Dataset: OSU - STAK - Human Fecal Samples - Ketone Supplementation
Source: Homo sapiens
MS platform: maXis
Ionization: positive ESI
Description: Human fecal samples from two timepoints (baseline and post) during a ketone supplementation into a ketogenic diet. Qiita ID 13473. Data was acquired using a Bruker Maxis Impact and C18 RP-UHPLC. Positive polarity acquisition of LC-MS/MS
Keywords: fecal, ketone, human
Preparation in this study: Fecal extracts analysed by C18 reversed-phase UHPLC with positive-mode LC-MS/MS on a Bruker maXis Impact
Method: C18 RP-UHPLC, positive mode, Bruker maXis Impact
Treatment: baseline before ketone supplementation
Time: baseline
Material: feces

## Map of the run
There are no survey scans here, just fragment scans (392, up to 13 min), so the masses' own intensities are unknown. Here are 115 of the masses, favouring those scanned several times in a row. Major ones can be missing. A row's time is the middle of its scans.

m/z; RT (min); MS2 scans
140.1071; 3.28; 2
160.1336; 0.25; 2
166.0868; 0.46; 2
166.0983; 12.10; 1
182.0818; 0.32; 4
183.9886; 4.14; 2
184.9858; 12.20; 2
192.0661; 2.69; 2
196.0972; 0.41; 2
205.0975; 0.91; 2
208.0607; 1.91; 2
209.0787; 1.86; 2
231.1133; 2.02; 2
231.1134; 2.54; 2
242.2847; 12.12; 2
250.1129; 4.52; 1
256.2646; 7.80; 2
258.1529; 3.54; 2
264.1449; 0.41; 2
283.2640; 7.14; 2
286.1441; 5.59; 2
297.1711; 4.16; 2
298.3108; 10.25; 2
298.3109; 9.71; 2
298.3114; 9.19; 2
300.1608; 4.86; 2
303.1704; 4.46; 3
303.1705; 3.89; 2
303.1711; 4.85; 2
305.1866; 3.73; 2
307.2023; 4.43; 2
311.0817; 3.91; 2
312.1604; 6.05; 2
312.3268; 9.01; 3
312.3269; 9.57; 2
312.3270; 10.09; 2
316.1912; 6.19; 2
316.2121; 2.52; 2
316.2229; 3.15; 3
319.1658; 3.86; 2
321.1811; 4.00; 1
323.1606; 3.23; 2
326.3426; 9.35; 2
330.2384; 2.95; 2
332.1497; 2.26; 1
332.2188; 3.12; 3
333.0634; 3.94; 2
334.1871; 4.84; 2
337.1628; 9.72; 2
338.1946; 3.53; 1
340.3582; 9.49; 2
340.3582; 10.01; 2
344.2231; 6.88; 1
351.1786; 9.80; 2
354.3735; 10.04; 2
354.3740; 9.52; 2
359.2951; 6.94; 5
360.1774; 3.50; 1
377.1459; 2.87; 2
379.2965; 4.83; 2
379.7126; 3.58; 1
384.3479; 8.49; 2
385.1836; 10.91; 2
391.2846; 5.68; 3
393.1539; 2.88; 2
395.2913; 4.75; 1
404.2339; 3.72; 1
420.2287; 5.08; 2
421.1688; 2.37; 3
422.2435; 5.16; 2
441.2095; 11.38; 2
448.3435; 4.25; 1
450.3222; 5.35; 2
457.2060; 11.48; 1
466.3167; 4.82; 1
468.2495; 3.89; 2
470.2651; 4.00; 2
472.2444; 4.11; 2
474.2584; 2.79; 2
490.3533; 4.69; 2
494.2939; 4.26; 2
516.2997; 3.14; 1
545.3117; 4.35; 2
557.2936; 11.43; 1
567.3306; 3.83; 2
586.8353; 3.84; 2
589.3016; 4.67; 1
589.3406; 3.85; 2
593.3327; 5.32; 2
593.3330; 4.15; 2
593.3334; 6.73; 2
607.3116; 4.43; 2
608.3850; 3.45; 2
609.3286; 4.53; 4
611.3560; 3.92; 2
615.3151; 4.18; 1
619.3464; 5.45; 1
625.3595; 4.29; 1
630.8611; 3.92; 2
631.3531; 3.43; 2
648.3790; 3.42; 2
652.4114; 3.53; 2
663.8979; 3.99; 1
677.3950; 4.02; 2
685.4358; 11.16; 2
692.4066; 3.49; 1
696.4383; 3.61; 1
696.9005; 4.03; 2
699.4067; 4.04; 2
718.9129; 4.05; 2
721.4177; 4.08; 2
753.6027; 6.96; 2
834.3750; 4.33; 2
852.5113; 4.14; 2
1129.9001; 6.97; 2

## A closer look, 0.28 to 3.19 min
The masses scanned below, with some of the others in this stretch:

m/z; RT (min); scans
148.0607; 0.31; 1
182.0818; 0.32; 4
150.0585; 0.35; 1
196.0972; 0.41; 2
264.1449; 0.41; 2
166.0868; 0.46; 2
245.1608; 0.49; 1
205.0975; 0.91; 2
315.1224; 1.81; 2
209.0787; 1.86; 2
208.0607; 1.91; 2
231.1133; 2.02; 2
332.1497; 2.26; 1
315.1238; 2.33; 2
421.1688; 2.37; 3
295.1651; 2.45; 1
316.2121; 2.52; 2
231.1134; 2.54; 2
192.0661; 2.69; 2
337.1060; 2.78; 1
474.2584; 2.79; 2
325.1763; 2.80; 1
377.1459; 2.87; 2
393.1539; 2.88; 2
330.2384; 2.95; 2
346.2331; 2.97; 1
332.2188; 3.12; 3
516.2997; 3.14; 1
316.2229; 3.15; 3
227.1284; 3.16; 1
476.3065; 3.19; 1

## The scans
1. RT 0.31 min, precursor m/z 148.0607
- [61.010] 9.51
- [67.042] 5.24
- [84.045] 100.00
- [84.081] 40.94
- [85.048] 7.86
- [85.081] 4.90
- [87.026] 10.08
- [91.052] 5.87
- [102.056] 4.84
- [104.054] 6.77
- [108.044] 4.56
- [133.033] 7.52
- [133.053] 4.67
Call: [M+H]+ of C5H9NO4: glutamic acid, NC(CCC(=O)O)C(=O)O. Likely class: Carboxylic acids and derivatives.
Candidates for C5H9NO4 [M+H]+, with the chance of each: glutamic acid, NC(CCC(=O)O)C(=O)O 0.93; none of these 0.07
Assigned peaks: 102.056 C4H8NO2+ (CH2O2 lost); 84.045 C4H6NO+ (CH2O2 + H2O lost)

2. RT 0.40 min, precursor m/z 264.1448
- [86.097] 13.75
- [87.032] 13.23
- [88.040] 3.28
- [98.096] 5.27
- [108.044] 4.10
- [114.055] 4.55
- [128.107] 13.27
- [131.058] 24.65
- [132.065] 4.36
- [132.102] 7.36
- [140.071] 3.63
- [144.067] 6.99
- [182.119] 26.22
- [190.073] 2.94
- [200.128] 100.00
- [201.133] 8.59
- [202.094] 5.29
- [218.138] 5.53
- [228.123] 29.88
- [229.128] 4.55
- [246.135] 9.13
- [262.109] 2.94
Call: Likely formula C11H21NO6 ([M+H]+, ion C11H22NO6+). Likely class: Carboxylic acids and derivatives.
Candidates for C11H21NO6 [M+H]+, with the chance of each: CC(C)CC(NCC(=O)C(O)C(O)CO)C(=O)O 0.19; CC(C)CC(NCC1(O)OCC(O)C1O)C(=O)O (in silico) 0.16; none of these 0.65
Assigned peaks: 246.135 C11H20NO5+ (H2O lost); 228.123 C11H18NO4+ (2 H2O lost); 218.138 C10H20NO4+ (CH2O2 lost); 200.128 C10H18NO3+ (CH2O2 + H2O lost); 132.102 C6H14NO2+ (C5H8O4 lost); 132.065 C5H10NO3+ (C6H12O3 lost); 128.107 C7H14NO+ (C4H8O5 lost); 114.055 C5H8NO2+ (C6H14O4 lost); 108.044 C6H6NO+; 98.096 C6H12N+ (C5H10O6 lost); 86.097 C5H12N+ (C6H10O6 lost)

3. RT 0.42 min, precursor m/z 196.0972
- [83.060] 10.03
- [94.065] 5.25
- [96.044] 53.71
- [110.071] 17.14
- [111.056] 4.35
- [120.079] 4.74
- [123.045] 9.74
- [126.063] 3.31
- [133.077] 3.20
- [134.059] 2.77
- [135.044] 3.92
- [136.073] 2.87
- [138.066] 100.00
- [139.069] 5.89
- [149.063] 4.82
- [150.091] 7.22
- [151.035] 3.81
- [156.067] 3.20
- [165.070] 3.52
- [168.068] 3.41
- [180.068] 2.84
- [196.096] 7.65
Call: Likely formula C10H13NO3 ([M+H]+, ion C10H14NO3+). This scan alone may not settle the call.
Assigned peaks: 196.096 precursor; 150.091 C9H12NO+ (CH2O2 lost); 138.066 C8H10O2+•; 96.044 C5H6NO+ (C5H8O2 lost); 94.065 C6H8N+ (C4H6O3 lost)

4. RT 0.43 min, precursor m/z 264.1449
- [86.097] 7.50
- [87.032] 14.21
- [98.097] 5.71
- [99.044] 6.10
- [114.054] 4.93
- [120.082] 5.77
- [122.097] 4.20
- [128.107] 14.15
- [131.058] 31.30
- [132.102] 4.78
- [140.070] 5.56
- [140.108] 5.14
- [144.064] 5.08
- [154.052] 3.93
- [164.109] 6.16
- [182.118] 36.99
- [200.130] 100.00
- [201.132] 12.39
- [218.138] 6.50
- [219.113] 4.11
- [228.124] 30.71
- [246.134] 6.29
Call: Likely formula C11H21NO6 ([M+H]+, ion C11H22NO6+). Likely class: Carboxylic acids and derivatives.
Candidates for C11H21NO6 [M+H]+, with the chance of each: CC(C)CC(NCC(=O)C(O)C(O)CO)C(=O)O 0.19; CC(C)CC(NCC1(O)OCC(O)C1O)C(=O)O (in silico) 0.16; none of these 0.65
Assigned peaks: 246.134 C11H20NO5+ (H2O lost); 228.124 C11H18NO4+ (2 H2O lost); 218.138 C10H20NO4+ (CH2O2 lost); 182.118 C10H16NO2+; 140.070 C7H10NO2+; 132.102 C6H14NO2+ (C5H8O4 lost); 128.107 C7H14NO+ (C4H8O5 lost); 122.097 C8H12N+; 120.082 C8H10N+; 99.044 C5H7O2+ (C6H15NO4 lost); 98.097 C6H12N+ (C5H10O6 lost); 86.097 C5H12N+ (C6H10O6 lost)

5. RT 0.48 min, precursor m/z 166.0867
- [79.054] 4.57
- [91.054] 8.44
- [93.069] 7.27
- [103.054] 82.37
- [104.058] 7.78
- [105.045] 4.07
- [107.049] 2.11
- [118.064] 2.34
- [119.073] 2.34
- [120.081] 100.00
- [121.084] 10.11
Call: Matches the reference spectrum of Phenylalanine. Formula C9H11NO2, ion [M+H]+, structure NC(Cc1ccccc1)C(=O)O. Class: Organic acids and derivatives > Carboxylic acids and derivatives.
Assigned peaks: 120.081 C8H10N+ phenylalanine immonium; 118.064 C8H8N+ (CH4O2 lost); 107.049 C7H7O+ (C2H5NO lost); 103.054 C8H7+ (CH5NO2 lost); 93.069 C7H9+ (C2H3NO2 lost); 91.054 C7H7+ benzyl/tropylium; 79.054 C6H7+ (C3H5NO2 lost)

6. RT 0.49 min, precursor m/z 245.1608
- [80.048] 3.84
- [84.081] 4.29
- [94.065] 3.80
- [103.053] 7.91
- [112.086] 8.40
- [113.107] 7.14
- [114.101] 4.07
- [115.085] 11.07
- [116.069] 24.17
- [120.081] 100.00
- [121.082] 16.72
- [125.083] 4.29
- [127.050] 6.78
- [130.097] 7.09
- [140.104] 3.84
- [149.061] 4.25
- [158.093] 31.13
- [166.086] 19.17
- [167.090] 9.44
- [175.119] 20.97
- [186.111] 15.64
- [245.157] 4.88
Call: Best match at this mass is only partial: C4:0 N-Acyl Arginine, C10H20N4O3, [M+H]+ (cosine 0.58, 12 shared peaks). Tentative formulas, best first: C10H21N4O3+ 0.18. Fragments with one fitting formula: 130.097 C5H12N3O+, 120.081 C8H10N+, 113.107 C6H13N2+. Commonly read as 120.081 (phenylalanine immonium), though other structures fit.

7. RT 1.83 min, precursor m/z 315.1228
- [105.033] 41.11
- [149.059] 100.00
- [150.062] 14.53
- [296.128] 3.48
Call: [M+H]+ of C18H18O5, probably Diethylene glycol dibenzoate, O=C(OCCOCCOC(=O)c1ccccc1)c1ccccc1.
Candidates for C18H18O5 [M+H]+, with the chance of each: Diethylene glycol dibenzoate, O=C(OCCOCCOC(=O)c1ccccc1)c1ccccc1 0.84; none of these 0.16
Assigned peaks: 149.059 C9H9O2+ (C9H10O3 lost); 105.033 C7H5O+ benzoyl

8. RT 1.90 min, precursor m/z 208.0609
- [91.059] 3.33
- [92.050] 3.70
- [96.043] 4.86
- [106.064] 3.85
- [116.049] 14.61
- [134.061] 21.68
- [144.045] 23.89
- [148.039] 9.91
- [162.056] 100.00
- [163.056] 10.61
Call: Likely formula C10H9NO4 ([M+H]+, ion C10H10NO4+).
Candidates for C10H9NO4 [M+H]+, with the chance of each: 2-(7-hydroxy-2-oxo-1,3-dihydroindol-3-yl)acetic acid, O=C(O)CC1C(=O)Nc2c(O)cccc21 0.14; 2-(6-hydroxy-2-oxo-1,3-dihydroindol-3-yl)acetic acid, O=C(O)CC1C(=O)Nc2cc(O)ccc21 0.05; 2-(5-hydroxy-2-oxo-1,3-dihydroindol-3-yl)acetic acid, O=C(O)CC1C(=O)Nc2ccc(O)cc21 (in silico) 0.03; none of these 0.78
Assigned peaks: 162.056 C9H8NO2+ (CH2O2 lost); 148.039 C8H6NO2+ (C2H4O2 lost); 144.045 C9H6NO+ (CH2O2 + H2O lost); 134.061 C8H8NO+ (C2H2O3 lost); 116.049 C8H6N+ (C2H4O4 lost)

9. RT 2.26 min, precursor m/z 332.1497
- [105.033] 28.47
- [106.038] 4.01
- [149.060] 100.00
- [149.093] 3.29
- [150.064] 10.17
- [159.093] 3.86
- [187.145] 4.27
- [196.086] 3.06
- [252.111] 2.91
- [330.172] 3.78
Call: Tentatively Diethylene glycol dibenzoate, O=C(OCCOCCOC(=O)c1ccccc1)c1ccccc1 or a related isomer (C18H18O5, [M+NH4]+). This ion alone may not settle the call.
Assigned peaks: 149.060 C9H9O2+ (C9H13NO3 lost); 105.033 C7H5O+

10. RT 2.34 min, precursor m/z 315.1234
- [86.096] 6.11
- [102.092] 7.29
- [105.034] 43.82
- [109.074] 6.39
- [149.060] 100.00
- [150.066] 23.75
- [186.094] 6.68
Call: [M+H]+ of C18H18O5, probably Diethylene glycol dibenzoate, O=C(OCCOCCOC(=O)c1ccccc1)c1ccccc1.
Candidates for C18H18O5 [M+H]+, with the chance of each: Diethylene glycol dibenzoate, O=C(OCCOCCOC(=O)c1ccccc1)c1ccccc1 0.83; none of these 0.17
Assigned peaks: 149.060 C9H9O2+ (C9H10O3 lost); 105.034 C7H5O+ benzoyl

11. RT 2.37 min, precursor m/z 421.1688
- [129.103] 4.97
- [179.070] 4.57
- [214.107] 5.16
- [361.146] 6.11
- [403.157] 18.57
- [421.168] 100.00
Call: Tentative composition C20H23F2N4O4+.
Candidates for C20H22F2N4O4 [M+H]+, with the chance of each: CC(N)C(=O)NC1CCN(c2c(F)cc3c(=O)c(C(=O)O)cn(C4CC4)c3c2F)C1 0.40; none of these 0.60
Assigned peaks: 421.168 precursor; 403.157 C20H21F2N4O3+ (H2O lost); 361.146 C18H19F2N4O2+ (C2H4O2 lost); 214.107 C10H16NO4+; 179.070 C10H11O3+; 129.103 C6H13N2O+

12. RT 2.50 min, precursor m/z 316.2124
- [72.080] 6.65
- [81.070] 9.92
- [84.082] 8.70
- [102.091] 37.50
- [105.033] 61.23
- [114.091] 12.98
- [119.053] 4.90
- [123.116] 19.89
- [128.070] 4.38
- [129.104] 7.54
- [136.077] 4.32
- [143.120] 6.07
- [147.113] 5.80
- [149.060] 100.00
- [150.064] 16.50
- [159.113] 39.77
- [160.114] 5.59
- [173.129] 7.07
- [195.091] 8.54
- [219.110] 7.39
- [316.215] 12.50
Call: Fragments with one fitting formula: 123.116 C9H15+, 81.070 C6H9+, 72.080 C4H10N+.

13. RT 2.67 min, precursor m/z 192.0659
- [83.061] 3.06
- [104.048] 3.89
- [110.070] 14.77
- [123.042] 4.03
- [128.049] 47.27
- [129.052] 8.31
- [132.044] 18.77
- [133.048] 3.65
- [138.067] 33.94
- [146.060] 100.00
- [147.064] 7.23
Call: [M+H]+ of C10H9NO3, probably (2-oxo-2,3-dihydro-1H-indol-3-yl)acetic acid, O=C(O)CC1C(O)=Nc2ccccc21.
Candidates for C10H9NO3 [M+H]+, with the chance of each: (2-oxo-2,3-dihydro-1H-indol-3-yl)acetic acid, O=C(O)CC1C(O)=Nc2ccccc21 0.74; 3-hydroxy-3,4-dihydro-1H-1-benzazepine-2,5-dione, O=C1CC(O)C(=O)Nc2ccccc21 0.05; none of these 0.21
Assigned peaks: 146.060 C9H8NO+ (CH2O2 lost); 138.067 C8H10O2+•; 132.044 C8H6NO+ (C2H4O2 lost); 128.049 C9H6N+ (CH2O2 + H2O lost)

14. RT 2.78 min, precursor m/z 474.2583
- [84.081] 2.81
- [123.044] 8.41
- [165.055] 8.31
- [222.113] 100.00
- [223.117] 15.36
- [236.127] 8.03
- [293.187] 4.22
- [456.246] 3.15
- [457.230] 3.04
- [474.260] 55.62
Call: [M+H]+ of C25H35N3O6, probably Di-dihydrocaffeoyl spermidine, O=C(CCc1ccc(O)c(O)c1)NCCCCNCCCNC(=O)CCc1ccc(O)c(O)c1. Likely class: Phenols.
Candidates for C25H35N3O6 [M+H]+, with the chance of each: Di-dihydrocaffeoyl spermidine, O=C(CCc1ccc(O)c(O)c1)NCCCCNCCCNC(=O)CCc1ccc(O)c(O)c1 0.80; NCCCCN(CCCNC(=O)CCc1ccc(O)c(O)c1)C(=O)CCc1ccc(O)c(O)c1 0.06; NCCCNCCCCN(C(=O)CCc1ccc(O)c(O)c1)C(=O)CCc1ccc(O)c(O)c1 0.03; NCCCN(CCCCNC(=O)CCc1ccc(O)c(O)c1)C(=O)CCc1ccc(O)c(O)c1 0.03; none of these 0.08
Assigned peaks: 474.260 precursor; 293.187 C16H25N2O3+ (C9H11NO3 lost); 236.127 C13H18NO3+; 222.113 C12H16NO3+; 165.055 C9H9O3+; 123.044 C7H7O2+

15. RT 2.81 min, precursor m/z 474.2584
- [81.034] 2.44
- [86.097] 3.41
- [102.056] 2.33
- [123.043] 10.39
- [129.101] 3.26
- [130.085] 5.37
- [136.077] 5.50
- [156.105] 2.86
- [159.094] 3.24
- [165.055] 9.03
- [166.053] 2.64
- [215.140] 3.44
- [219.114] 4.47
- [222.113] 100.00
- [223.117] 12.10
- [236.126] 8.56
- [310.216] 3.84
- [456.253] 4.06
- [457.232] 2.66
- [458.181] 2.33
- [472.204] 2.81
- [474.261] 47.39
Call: [M+H]+ of C25H35N3O6, probably Di-dihydrocaffeoyl spermidine, O=C(CCc1ccc(O)c(O)c1)NCCCCNCCCNC(=O)CCc1ccc(O)c(O)c1. Likely class: Phenols.
Candidates for C25H35N3O6 [M+H]+, with the chance of each: Di-dihydrocaffeoyl spermidine, O=C(CCc1ccc(O)c(O)c1)NCCCCNCCCNC(=O)CCc1ccc(O)c(O)c1 0.75; NCCCCN(CCCNC(=O)CCc1ccc(O)c(O)c1)C(=O)CCc1ccc(O)c(O)c1 0.06; NCCCNCCCCN(C(=O)CCc1ccc(O)c(O)c1)C(=O)CCc1ccc(O)c(O)c1 0.03; NCCCN(CCCCNC(=O)CCc1ccc(O)c(O)c1)C(=O)CCc1ccc(O)c(O)c1 0.03; none of these 0.13
Assigned peaks: 474.261 precursor; 222.113 C12H16NO3+; 165.055 C9H9O3+; 130.085 C6H12NO2+; 123.043 C7H7O2+

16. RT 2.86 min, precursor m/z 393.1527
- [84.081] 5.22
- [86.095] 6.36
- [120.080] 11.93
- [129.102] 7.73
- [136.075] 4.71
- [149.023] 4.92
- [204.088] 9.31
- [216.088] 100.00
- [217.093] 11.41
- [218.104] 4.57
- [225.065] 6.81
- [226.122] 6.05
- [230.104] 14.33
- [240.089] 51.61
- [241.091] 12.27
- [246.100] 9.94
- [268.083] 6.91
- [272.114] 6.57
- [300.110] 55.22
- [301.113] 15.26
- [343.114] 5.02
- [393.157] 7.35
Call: Tentatively COC(=O)NC(C(=O)OC)C(O)Cc1c(C)nc2n(C)c3nc[nH]c3c(=O)n12 (C16H20N6O6, [M+H]+). Likely class: Carboxylic acids and derivatives.
Candidates for C16H20N6O6 [M+H]+, with the chance of each: COC(=O)NC(C(=O)OC)C(O)Cc1c(C)nc2n(C)c3nc[nH]c3c(=O)n12 0.63; COC(=O)NC(CC(O)c1c(C)nc2n(C)c3nc[nH]c3c(=O)n12)C(=O)OC (in silico) 0.03; none of these 0.34
Assigned peaks: 343.114 C15H15N6O4+; 300.110 C14H14N5O3+ (C2H7NO3 lost); 240.089 C12H10N5O+ (C4H11NO5 lost); 230.104 C11H12N5O+ (C5H9NO5 lost); 225.065 C13H9N2O2+ (C3H12N4O4 lost); 218.104 C10H12N5O+ (C6H9NO5 lost); 216.088 C10H10N5O+ (C6H11NO5 lost); 204.088 C9H10N5O+ (C7H11NO5 lost); 149.023 C8H5O3+; 136.075 C8H10NO+; 129.102 C6H13N2O+; 120.080 C8H10N+; 84.081 C5H10N+

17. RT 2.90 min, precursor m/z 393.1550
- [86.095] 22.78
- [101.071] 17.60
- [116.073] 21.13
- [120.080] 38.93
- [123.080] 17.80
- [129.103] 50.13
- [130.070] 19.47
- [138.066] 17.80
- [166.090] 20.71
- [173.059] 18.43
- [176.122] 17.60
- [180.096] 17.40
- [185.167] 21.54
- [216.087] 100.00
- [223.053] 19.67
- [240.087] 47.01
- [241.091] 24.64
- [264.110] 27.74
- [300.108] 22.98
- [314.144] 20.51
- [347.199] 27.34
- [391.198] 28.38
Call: Tentatively COC(=O)NC(C(=O)OC)C(O)Cc1c(C)nc2n(C)c3nc[nH]c3c(=O)n12 (C16H20N6O6, [M+H]+). This scan alone may not settle the call.
Candidates for C16H20N6O6 [M+H]+, with the chance of each: COC(=O)NC(C(=O)OC)C(O)Cc1c(C)nc2n(C)c3nc[nH]c3c(=O)n12 0.58; none of these 0.42
Assigned peaks: 300.108 C14H14N5O3+ (C2H7NO3 lost); 264.110 C11H14N5O3+ (C5H7NO3 lost); 138.066 C6H8N3O+; 129.103 C6H13N2O+; 123.080 C8H11O+; 120.080 C8H10N+; 101.071 C4H9N2O+

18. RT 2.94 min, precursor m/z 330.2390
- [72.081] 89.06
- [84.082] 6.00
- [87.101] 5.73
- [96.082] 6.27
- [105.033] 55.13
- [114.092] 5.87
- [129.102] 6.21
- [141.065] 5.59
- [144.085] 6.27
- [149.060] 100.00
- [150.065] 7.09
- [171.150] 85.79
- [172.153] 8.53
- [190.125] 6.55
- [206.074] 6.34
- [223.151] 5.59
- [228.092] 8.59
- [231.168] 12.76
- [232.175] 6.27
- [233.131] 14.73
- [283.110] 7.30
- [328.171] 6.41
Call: Likely formula C16H31N3O4 ([M+H]+, ion C16H32N3O4+).
Candidates for C16H31N3O4 [M+H]+, with the chance of each: Val-Val-Ile, CCC(C)C(NC(=O)C(NC(=O)C(N)C(C)C)C(C)C)C(=O)O 0.07; Val-Val-Leu, CC(C)CC(NC(=O)C(NC(=O)C(N)C(C)C)C(C)C)C(=O)O 0.05; none of these 0.88
Assigned peaks: 171.150 C9H19N2O+ (C7H13NO3 lost); 149.060 C9H9O2+; 141.065 C6H9N2O2+ (C10H23NO2 lost); 129.102 C6H13N2O+; 114.092 C6H12NO+; 105.033 C7H5O+; 96.082 C6H10N+; 72.081 C4H10N+

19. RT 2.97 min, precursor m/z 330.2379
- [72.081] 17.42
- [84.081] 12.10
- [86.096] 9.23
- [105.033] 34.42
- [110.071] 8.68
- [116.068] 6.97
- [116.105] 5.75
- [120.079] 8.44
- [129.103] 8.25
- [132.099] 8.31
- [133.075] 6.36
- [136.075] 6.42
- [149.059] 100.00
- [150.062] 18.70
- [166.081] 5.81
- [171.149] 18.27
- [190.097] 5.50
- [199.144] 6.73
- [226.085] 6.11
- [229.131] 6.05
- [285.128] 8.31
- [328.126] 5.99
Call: Likely formula C16H31N3O4 ([M+H]+, ion C16H32N3O4+).
Candidates for C16H31N3O4 [M+H]+, with the chance of each: Val-Val-Ile, CCC(C)C(NC(=O)C(NC(=O)C(N)C(C)C)C(C)C)C(=O)O 0.07; Val-Val-Leu, CC(C)CC(NC(=O)C(NC(=O)C(N)C(C)C)C(C)C)C(=O)O 0.05; none of these 0.88
Assigned peaks: 199.144 C10H19N2O2+ (C6H13NO2 lost); 171.149 C9H19N2O+ (C7H13NO3 lost); 149.059 C9H9O2+; 136.075 C8H10NO+; 133.075 C8H9N2+; 129.103 C6H13N2O+; 110.071 C5H8N3+; 105.033 C7H5O+; 86.096 C5H12N+; 84.081 C5H10N+; 72.081 C4H10N+

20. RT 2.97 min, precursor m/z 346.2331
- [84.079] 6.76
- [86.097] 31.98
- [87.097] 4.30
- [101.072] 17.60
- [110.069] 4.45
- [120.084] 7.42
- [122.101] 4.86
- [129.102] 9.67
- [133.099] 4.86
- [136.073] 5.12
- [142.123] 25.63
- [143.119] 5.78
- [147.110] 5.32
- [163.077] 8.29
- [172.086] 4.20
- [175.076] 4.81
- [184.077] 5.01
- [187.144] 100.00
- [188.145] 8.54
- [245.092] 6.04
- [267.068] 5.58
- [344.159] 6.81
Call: Likely formula C16H31N3O5 ([M+H]+, ion C16H32N3O5+). Likely class: Polypeptides.
Candidates for C16H31N3O5 [M+H]+, with the chance of each: Thr-Ile-Leu, CCC(C)C(NC(=O)C(N)C(C)O)C(=O)NC(CC(C)C)C(=O)O 0.10; Thr-Ile-Ile, CCC(C)C(NC(=O)C(NC(=O)C(N)C(C)O)C(C)CC)C(=O)O 0.08; Thr-Leu-Ile, CCC(C)C(NC(=O)C(CC(C)C)NC(=O)C(N)C(C)O)C(=O)O 0.05; Thr-Leu-Leu, CC(C)CC(NC(=O)C(CC(C)C)NC(=O)C(N)C(C)O)C(=O)O 0.04; none of these 0.73
Assigned peaks: 187.144 C9H19N2O2+ (C7H13NO3 lost); 175.076 C11H11O2+; 172.086 C10H10N3+; 142.123 C8H16NO+; 129.102 C6H13N2O+; 101.072 C4H9N2O+; 86.097 C5H12N+

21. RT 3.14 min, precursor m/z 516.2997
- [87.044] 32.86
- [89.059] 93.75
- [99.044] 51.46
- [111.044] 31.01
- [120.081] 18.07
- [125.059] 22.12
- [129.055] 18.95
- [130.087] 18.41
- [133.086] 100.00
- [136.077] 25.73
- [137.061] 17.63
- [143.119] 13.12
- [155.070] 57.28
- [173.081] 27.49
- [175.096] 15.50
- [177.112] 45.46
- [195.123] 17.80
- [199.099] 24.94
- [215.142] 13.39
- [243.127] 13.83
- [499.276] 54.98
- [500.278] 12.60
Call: Ion formula C22H46NO12+; adduct and structure open.
Assigned peaks: 499.276 C22H43O12+ (NH3 lost); 215.142 C15H19O+; 199.099 C13H13NO+•; 195.123 C8H19O5+; 177.112 C8H17O4+; 175.096 C8H15O4+; 173.081 C8H13O4+; 155.070 C8H11O3+; 137.061 C8H9O2+; 133.086 C6H13O3+; 129.055 C6H9O3+; 125.059 C7H9O2+; 111.044 C6H7O2+; 99.044 C5H7O2+; 89.059 C4H9O2+; 87.044 C4H7O2+

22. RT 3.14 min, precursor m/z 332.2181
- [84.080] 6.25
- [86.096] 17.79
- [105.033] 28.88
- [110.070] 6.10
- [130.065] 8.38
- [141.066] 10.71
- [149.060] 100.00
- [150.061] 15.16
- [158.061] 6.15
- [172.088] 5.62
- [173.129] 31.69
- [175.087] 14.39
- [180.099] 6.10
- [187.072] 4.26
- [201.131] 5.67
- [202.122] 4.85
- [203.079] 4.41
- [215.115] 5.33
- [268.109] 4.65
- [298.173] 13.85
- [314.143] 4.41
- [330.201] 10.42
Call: Likely formula C15H29N3O5 ([M+H]+, ion C15H30N3O5+). This scan alone may not settle the call.
Candidates for C15H29N3O5 [M+H]+, with the chance of each: Ser-Leu-Leu, CC(C)CC(NC(=O)C(CC(C)C)NC(=O)C(N)CO)C(=O)O 0.14; Ser-Ile-Leu, CCC(C)C(NC(=O)C(N)CO)C(=O)NC(CC(C)C)C(=O)O 0.04; Ser-Leu-Ile, CCC(C)C(NC(=O)C(CC(C)C)NC(=O)C(N)CO)C(=O)O 0.04; Ser-Ile-Ile, CCC(C)C(NC(=O)C(NC(=O)C(N)CO)C(C)CC)C(=O)O 0.03; none of these 0.75
Assigned peaks: 202.122 C13H16NO+; 175.087 C10H11N2O+; 173.129 C8H17N2O2+ (C7H13NO3 lost); 172.088 C10H10N3+; 158.061 C10H8NO+; 149.060 C9H9O2+; 141.066 C6H9N2O2+ (C9H21NO3 lost); 130.065 C9H8N+; 105.033 C7H5O+; 86.096 C5H12N+; 84.080 C5H10N+

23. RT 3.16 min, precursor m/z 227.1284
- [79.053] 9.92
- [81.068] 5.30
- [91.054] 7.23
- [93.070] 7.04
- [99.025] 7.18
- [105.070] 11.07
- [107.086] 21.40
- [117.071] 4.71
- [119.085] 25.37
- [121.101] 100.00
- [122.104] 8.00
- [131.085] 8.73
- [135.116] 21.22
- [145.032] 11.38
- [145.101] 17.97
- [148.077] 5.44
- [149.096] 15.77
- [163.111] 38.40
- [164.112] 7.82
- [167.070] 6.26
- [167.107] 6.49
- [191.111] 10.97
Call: Likely formula C12H18O4 ([M+H]+, ion C12H19O4+).
Candidates for C12H18O4 [M+H]+, with the chance of each: 12-hydroxyjasmonic acid, O=C(O)CC1CCC(=O)C1CC=CCCO 0.16; 5-[4-(5-oxooxolan-2-yl)butyl]oxolan-2-one, O=C1CCC(CCCCC2CCC(=O)O2)O1 0.10; 3-(2-oxo-1-oxaspiro[4.5]decan-4-yl)propanoic acid, O=C(O)CCC1CC(=O)OC12CCCCC2 0.03; none of these 0.71
Assigned peaks: 167.107 C10H15O2+ (C2H4O2 lost); 167.070 C9H11O3+ (C3H8O lost); 163.111 C11H15O+ (CH2O2 + H2O lost); 149.096 C10H13O+ (C2H6O3 lost); 145.101 C11H13+; 135.116 C10H15+ (C2H4O4 lost); 131.085 C10H11+; 121.101 C9H13+ (C3H6O4 lost); 119.085 C9H11+ (C3H8O4 lost); 107.086 C8H11+ (C4H8O4 lost); 105.070 C8H9+ (C4H10O4 lost); 93.070 C7H9+ (C5H10O4 lost); 91.054 C7H7+ (C5H12O4 lost); 79.053 C6H7+ (C6H12O4 lost)

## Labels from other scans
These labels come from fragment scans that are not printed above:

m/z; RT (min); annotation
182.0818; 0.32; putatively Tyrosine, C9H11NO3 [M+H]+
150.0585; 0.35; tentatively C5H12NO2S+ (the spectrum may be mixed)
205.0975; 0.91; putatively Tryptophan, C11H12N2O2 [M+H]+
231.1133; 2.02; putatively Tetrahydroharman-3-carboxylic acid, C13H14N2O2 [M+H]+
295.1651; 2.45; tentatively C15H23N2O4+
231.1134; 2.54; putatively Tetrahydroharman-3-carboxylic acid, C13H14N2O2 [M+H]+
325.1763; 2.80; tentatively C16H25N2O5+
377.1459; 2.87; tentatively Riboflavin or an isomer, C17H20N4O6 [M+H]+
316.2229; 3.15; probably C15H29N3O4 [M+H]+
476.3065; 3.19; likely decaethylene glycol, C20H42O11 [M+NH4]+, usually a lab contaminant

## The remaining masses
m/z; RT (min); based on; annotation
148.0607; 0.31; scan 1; glutamic acid, C5H9NO4 [M+H]+
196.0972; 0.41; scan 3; probably C10H13NO3 [M+H]+
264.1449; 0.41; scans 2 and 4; probably C11H21NO6 [M+H]+
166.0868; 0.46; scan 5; putatively Phenylalanine, C9H11NO2 [M+H]+
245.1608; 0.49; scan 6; no label
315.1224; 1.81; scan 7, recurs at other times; likely Diethylene glycol dibenzoate, C18H18O5 [M+H]+, usually a lab contaminant (perhaps background, or a peak's tail)
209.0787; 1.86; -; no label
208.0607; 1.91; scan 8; probably C10H9NO4 [M+H]+
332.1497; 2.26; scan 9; tentatively Diethylene glycol dibenzoate or an isomer, C18H18O5 [M+NH4]+, usually a lab contaminant
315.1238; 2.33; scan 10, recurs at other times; likely Diethylene glycol dibenzoate, C18H18O5 [M+H]+, usually a lab contaminant (perhaps background, or a peak's tail)
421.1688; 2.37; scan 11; tentatively C20H23F2N4O4+
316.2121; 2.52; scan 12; no label
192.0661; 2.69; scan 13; likely (2-oxo-2,3-dihydro-1H-indol-3-yl)acetic acid, C10H9NO3 [M+H]+
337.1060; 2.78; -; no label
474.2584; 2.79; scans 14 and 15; likely Di-dihydrocaffeoyl spermidine, C25H35N3O6 [M+H]+
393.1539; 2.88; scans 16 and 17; tentatively COC(=O)NC(C(=O)OC)C(O)Cc1c(C)nc2n(C)c3nc[nH]c3c(=O)n12, C16H20N6O6 [M+H]+
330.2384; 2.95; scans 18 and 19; probably C16H31N3O4 [M+H]+
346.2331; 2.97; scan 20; probably C16H31N3O5 [M+H]+
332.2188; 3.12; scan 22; probably C15H29N3O5 [M+H]+
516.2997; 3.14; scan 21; C22H46NO12+
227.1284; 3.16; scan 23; probably C12H18O4 [M+H]+